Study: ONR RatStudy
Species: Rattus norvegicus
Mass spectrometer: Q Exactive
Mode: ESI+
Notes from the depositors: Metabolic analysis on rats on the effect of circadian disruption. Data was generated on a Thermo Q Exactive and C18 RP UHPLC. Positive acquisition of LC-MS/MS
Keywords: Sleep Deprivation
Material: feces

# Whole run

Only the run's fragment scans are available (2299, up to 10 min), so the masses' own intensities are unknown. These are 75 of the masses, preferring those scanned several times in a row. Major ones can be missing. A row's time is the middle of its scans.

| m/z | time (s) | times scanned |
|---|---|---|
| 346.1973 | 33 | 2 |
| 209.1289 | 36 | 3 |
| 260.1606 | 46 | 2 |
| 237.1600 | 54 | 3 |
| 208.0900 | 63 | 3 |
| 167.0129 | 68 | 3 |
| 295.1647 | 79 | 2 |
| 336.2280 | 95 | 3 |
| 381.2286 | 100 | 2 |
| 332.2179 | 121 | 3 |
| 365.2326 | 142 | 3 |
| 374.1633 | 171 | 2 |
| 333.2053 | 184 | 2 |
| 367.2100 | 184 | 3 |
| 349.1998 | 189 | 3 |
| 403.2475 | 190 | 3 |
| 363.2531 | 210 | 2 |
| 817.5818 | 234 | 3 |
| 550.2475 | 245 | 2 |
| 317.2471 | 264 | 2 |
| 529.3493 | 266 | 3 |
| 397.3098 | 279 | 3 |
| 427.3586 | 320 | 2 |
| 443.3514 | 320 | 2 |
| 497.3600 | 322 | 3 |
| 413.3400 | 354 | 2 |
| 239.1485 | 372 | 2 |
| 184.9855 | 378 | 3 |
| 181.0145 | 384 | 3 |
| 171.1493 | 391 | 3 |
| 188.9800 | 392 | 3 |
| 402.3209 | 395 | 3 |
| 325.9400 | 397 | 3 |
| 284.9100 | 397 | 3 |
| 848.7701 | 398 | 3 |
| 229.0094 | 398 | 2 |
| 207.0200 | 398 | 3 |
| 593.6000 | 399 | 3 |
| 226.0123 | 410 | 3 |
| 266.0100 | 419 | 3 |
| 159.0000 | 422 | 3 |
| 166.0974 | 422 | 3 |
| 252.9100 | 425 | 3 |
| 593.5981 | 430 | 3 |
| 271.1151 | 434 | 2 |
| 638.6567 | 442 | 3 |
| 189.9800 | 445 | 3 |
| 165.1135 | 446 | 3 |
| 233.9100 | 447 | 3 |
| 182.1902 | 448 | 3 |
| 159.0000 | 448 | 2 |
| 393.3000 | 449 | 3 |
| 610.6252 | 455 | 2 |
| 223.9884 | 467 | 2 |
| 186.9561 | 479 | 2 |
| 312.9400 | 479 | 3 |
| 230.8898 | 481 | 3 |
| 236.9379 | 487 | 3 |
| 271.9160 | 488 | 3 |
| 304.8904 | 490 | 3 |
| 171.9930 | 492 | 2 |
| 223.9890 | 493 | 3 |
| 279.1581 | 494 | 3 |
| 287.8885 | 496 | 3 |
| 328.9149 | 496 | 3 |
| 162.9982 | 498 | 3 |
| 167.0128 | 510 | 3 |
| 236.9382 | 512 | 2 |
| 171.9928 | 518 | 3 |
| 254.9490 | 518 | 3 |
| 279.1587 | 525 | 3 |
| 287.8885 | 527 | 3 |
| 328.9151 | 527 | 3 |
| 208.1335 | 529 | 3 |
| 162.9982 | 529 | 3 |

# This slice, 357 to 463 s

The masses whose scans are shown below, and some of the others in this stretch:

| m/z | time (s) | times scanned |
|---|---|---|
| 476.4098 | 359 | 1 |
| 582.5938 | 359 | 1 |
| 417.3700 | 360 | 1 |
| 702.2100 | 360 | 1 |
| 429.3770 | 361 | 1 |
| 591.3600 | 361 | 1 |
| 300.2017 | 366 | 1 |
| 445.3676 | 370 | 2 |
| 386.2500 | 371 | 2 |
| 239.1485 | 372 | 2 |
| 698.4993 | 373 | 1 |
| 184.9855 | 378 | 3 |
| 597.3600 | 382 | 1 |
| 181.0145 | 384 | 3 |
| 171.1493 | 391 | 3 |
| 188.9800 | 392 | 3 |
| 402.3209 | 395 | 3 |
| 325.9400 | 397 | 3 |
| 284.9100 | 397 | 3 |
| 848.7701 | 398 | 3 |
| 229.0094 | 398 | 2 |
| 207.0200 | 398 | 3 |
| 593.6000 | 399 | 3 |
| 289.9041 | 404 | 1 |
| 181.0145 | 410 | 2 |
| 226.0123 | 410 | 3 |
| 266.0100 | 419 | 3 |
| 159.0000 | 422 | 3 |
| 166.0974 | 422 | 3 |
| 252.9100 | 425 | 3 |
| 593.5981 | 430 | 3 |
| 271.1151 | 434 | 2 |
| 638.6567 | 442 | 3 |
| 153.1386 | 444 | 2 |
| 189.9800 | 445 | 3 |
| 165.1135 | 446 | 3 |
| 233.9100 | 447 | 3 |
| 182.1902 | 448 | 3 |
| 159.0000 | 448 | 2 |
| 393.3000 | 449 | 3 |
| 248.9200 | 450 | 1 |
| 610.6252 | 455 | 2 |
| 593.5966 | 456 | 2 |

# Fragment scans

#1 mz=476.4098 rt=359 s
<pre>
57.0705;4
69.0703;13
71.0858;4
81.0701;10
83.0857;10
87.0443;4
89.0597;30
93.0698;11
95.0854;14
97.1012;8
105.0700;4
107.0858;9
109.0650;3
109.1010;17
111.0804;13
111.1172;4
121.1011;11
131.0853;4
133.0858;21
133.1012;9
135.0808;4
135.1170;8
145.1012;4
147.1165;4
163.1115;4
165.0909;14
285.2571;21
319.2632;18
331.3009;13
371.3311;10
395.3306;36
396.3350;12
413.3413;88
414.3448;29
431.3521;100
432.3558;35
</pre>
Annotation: Tentative composition C30H54NO3+.
Annotated peaks:
- m/z 57.0705 C4H9+
- m/z 69.0703 C5H9+
- m/z 71.0858 C5H11+
- m/z 81.0701 C6H9+
- m/z 83.0857 C6H11+
- m/z 93.0698 C7H9+
- m/z 95.0854 C7H11+
- m/z 97.1012 C7H13+
- m/z 107.0858 C8H11+
- m/z 109.1010 C8H13+
- m/z 111.0804 C7H11O+
- m/z 111.1172 C8H15+
- m/z 121.1011 C9H13+
- m/z 133.1012 C10H13+
- m/z 135.1170 C10H15+
- m/z 147.1165 C11H15+
- m/z 165.0909 C10H13O2+
- m/z 285.2571 C21H33+
- m/z 319.2632 C21H35O2+
- m/z 331.3009 C23H39O+
- m/z 371.3311 C26H43O+
- m/z 395.3306 C28H43O+
- m/z 413.3413 C28H45O2+
- m/z 431.3521 C28H47O3+ (C2H7N lost)

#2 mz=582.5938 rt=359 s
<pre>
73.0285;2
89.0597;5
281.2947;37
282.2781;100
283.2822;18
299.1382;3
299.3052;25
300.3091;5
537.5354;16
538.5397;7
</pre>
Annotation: Tentative composition C36H76N3O2+.
Annotated peaks:
- m/z 281.2947 C18H37N2+
- m/z 282.2781 C18H36NO+
- m/z 299.3052 C18H39N2O+
- m/z 537.5354 C34H69N2O2+ (C2H7N lost)
Chance of each structure for C36H72N2O2 [M+NH4]+:
- N-[2-(hexadecanoylamino)ethyl]octadecanamide, CCCCCCCCCCCCCCCCCC(=O)NCCNC(=O)CCCCCCCCCCCCCCC: 0.16
- other: 0.84

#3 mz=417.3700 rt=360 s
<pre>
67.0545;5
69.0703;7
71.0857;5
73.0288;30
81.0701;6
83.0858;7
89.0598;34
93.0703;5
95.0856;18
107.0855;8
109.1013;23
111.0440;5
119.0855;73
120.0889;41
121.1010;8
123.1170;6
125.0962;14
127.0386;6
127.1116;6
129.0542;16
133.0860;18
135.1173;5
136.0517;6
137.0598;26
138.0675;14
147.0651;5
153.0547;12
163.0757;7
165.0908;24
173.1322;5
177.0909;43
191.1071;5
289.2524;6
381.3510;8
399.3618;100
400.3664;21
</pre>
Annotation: Tentative composition C28H49O2+.
Annotated peaks:
- m/z 67.0545 C5H7+
- m/z 69.0703 C5H9+
- m/z 71.0857 C5H11+
- m/z 73.0288 C3H5O2+
- m/z 81.0701 C6H9+
- m/z 83.0858 C6H11+
- m/z 93.0703 C7H9+
- m/z 95.0856 C7H11+
- m/z 107.0855 C8H11+
- m/z 109.1013 C8H13+
- m/z 111.0440 C6H7O2+
- m/z 119.0855 C9H11+
- m/z 121.1010 C9H13+
- m/z 123.1170 C9H15+
- m/z 125.0962 C8H13O+
- m/z 127.1116 C8H15O+
- m/z 135.1173 C10H15+
- m/z 137.0598 C8H9O2+
- m/z 138.0675 C8H10O2+•
- m/z 163.0757 C10H11O2+
- m/z 165.0908 C10H13O2+
- m/z 173.1322 C13H17+
- m/z 177.0909 C11H13O2+
- m/z 191.1071 C12H15O2+
- m/z 289.2524 C20H33O+
- m/z 381.3510 C28H45+ (2 H2O lost)
- m/z 399.3618 C28H47O+ (H2O lost)
Chance of each structure for C28H48O2 [M+H]+:
- 6-oxocampestanol, CC(C)C(C)CCC(C)C1CCC2C3CC(=O)C4CC(O)CCC4(C)C3CCC12C: 0.08
- CC(C)CCCC(C)C1CC(C)(O)C2C3=CCC4CC(O)CCC4(C)C3CCC12C: 0.05
- CC(C)CCCC(C)C1CC(O)C2(C)C3=CCC4CC(O)CCC4(C)C3CCC12C: 0.04
- other: 0.83

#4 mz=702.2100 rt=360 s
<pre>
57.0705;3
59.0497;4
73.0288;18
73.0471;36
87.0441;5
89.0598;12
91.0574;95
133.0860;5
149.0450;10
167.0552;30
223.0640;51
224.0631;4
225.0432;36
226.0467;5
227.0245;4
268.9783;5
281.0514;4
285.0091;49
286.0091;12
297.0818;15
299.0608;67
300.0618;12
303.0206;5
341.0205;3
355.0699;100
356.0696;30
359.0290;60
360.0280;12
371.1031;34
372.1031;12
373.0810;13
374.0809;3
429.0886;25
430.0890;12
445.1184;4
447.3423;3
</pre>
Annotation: Reads as siloxane background ion.

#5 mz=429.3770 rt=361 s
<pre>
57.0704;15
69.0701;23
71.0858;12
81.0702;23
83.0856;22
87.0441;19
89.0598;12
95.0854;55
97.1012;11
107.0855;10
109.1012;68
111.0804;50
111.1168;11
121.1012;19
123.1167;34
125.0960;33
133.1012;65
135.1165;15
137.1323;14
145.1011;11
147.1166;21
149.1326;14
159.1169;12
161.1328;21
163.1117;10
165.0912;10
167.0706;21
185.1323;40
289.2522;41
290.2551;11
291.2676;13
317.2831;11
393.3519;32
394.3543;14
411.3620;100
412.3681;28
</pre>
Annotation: Low-mass fragments fit 161.1328 C12H17+, 159.1169 C12H15+, 149.1326 C11H17+, 147.1166 C11H15+, 145.1011 C11H13+, 137.1323 C10H17+, 135.1165 C10H15+, 133.1012 C10H13+, 123.1167 C9H15+, 121.1012 C9H13+, 111.1168 C8H15+, 109.1012 C8H13+, 107.0855 C8H11+, 97.1012 C7H13+, 95.0854 C7H11+, 89.0598 C4H9O2+, 87.0441 C4H7O2+, 83.0856 C6H11+, 81.0702 C6H9+, 71.0858 C5H11+, 69.0701 C5H9+, 57.0704 C4H9+.

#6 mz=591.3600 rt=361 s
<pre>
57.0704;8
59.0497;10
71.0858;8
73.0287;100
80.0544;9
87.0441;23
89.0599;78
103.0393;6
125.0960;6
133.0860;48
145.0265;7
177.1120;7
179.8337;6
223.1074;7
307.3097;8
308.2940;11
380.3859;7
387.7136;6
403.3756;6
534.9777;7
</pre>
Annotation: Likely HO-PEG13-OH, OCCOCCOCCOCCOCCOCCOCCOCCOCCOCCOCCOCCOCCO (C26H54O14, [M+H]+).
Annotated peaks:
- m/z 57.0704 C4H9+
- m/z 59.0497 C3H7O+
- m/z 71.0858 C5H11+
- m/z 73.0287 C3H5O2+
- m/z 87.0441 C4H7O2+
- m/z 89.0599 C4H9O2+ (piece *CCOCCO)
- m/z 103.0393 C4H7O3+
- m/z 125.0960 C8H13O+
- m/z 133.0860 C6H13O3+ (piece *CCOCCOCCO)
- m/z 177.1120 C8H17O4+ (piece *CCOCCOCCOCCO)
Chance of each structure for C26H54O14 [M+H]+:
- HO-PEG13-OH, OCCOCCOCCOCCOCCOCCOCCOCCOCCOCCOCCOCCOCCO: 0.77
- other: 0.23

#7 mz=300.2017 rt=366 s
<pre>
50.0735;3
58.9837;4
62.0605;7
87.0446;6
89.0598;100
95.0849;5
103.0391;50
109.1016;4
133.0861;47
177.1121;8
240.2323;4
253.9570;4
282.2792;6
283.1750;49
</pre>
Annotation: [M+NH4]+ of C12H26O7; a weak lead is Hexaethylene glycol, OCCOCCOCCOCCOCCOCCO or something close to it.
Annotated peaks:
- m/z 87.0446 C4H7O2+
- m/z 89.0598 C4H9O2+
- m/z 95.0849 C7H11+
- m/z 103.0391 C4H7O3+
- m/z 109.1016 C8H13+
- m/z 133.0861 C6H13O3+
- m/z 283.1750 C12H27O7+ (NH3 lost)
Chance of each structure for C12H26O7 [M+NH4]+:
- Hexaethylene glycol, OCCOCCOCCOCCOCCOCCO: 0.46
- other: 0.54

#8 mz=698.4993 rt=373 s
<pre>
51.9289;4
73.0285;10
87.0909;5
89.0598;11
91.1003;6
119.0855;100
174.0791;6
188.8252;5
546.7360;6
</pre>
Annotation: Low-mass fragments fit 119.0855 C9H11+, 89.0598 C4H9O2+, 87.0909 C4H11N2+, 73.0285 C3H5O2+.

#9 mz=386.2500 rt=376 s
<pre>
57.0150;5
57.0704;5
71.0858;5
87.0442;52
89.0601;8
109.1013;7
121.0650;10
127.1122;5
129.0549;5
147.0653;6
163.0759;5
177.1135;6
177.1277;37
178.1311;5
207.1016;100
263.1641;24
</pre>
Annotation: Low-mass fragments fit 121.0650 C8H9O+, 109.1013 C8H13+, 89.0601 C4H9O2+, 87.0442 C4H7O2+, 71.0858 C5H11+.

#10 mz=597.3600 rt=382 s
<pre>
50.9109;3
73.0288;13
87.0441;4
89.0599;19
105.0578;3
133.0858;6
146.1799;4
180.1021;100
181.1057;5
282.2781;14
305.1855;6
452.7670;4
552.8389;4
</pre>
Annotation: Low-mass fragments fit 89.0599 C4H9O2+, 73.0288 C3H5O2+. Commonly read as 89.0599 (polyethylene glycol unit), though other structures fit.

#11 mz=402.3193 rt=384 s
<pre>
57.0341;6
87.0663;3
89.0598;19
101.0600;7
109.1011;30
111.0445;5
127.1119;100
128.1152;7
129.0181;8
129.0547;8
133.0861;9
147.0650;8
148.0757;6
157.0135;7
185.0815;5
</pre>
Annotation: C22H44NO5+; most likely C22H40O5 as [M+NH4]+. No structure assigned.
Annotated peaks:
- m/z 57.0341 C3H5O+
- m/z 101.0600 C5H9O2+
- m/z 109.1011 C8H13+
- m/z 111.0445 C6H7O2+
- m/z 127.1119 C8H15O+
- m/z 129.0181 C5H5O4+
- m/z 129.0547 C6H9O3+
- m/z 147.0650 C6H11O4+
- m/z 185.0815 C9H13O4+

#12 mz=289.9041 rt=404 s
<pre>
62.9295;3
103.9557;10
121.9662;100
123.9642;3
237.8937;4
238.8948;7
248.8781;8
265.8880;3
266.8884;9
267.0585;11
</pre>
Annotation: Reads as inorganic or metal-containing ion.

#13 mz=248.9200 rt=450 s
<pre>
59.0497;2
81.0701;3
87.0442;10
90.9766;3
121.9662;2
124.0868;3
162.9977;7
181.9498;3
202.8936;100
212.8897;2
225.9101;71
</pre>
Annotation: Reads as inorganic or metal-containing ion.

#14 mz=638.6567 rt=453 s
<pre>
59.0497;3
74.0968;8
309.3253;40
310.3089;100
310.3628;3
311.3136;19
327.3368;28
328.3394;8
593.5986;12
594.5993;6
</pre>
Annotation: Mass differences fit C2H7N to 593.5986. Low-mass fragments fit 74.0968 C4H12N+.

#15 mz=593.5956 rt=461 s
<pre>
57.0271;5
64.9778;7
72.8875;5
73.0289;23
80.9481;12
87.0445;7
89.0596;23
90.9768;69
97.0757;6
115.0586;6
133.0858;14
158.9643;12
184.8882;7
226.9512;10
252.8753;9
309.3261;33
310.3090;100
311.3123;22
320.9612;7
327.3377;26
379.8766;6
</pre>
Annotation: [M+H]+ of C38H76N2O2; a weak lead is CCCCCCCCCCCCCCCCCC(=O)NCCNC(=O)CCCCCCCCCCCCCCCCC or something close to it.
Annotated peaks:
- m/z 73.0289 C3H5O2+
- m/z 87.0445 C4H7O2+
- m/z 97.0757 C5H9N2+
- m/z 309.3261 C20H41N2+
- m/z 310.3090 C20H40NO+
- m/z 327.3377 C20H43N2O+

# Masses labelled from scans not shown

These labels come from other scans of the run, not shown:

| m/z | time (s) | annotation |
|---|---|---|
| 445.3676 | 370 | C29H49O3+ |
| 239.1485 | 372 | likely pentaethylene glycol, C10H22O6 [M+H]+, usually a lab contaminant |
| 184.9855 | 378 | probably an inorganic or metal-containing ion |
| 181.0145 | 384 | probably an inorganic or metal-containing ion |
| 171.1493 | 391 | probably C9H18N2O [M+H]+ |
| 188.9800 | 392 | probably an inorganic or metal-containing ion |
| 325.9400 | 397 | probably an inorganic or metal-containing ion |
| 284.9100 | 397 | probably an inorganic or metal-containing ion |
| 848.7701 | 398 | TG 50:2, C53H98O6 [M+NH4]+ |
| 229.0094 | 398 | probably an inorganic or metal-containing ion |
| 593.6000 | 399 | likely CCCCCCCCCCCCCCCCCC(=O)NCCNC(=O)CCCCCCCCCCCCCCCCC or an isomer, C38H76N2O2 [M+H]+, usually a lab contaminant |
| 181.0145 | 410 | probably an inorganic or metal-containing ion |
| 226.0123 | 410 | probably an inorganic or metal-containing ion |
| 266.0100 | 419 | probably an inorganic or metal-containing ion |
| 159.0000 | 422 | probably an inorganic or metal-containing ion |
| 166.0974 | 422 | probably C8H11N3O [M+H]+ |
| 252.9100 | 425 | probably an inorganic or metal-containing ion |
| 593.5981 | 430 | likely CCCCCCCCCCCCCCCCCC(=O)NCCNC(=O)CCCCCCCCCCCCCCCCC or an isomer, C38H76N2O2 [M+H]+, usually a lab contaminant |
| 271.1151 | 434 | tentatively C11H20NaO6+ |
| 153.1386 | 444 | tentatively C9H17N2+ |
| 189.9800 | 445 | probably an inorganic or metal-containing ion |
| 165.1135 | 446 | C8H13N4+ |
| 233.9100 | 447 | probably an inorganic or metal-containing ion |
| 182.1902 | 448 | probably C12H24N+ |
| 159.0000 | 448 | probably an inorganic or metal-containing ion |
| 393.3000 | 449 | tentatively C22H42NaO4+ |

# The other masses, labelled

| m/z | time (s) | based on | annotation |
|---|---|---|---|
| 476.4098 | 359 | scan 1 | tentatively C30H54NO3+ |
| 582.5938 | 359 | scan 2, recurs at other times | tentatively C36H76N3O2+ (perhaps background, or a peak's tail) |
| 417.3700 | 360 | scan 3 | tentatively C28H49O2+ |
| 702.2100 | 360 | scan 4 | probably a siloxane background ion |
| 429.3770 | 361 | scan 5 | unassigned |
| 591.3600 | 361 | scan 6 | likely HO-PEG13-OH, C26H54O14 [M+H]+, usually a lab contaminant |
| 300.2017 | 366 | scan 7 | tentatively Hexaethylene glycol or an isomer, C12H26O7 [M+NH4]+, usually a lab contaminant |
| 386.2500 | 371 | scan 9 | unassigned |
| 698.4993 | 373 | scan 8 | unassigned |
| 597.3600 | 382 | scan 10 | unassigned |
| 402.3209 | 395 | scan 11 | probably C22H40O5 [M+NH4]+ |
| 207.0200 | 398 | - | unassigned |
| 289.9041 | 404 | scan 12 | probably an inorganic or metal-containing ion |
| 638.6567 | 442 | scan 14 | unassigned |
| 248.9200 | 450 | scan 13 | probably an inorganic or metal-containing ion |
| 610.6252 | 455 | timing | probably [M+NH4]+ of the molecule that gives 593.5966 (C38H76N2O2), usually a lab contaminant |
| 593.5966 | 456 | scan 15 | tentatively CCCCCCCCCCCCCCCCCC(=O)NCCNC(=O)CCCCCCCCCCCCCCCCC or an isomer, C38H76N2O2 [M+H]+, usually a lab contaminant |

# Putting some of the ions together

- At 456 s, 2 masses probably come from one molecule, tentatively CCCCCCCCCCCCCCCCCC(=O)NCCNC(=O)CCCCCCCCCCCCCCCCC or an isomer (C38H76N2O2), usually a lab contaminant: 593.5966 [M+H]+ and 610.6252 [M+NH4]+.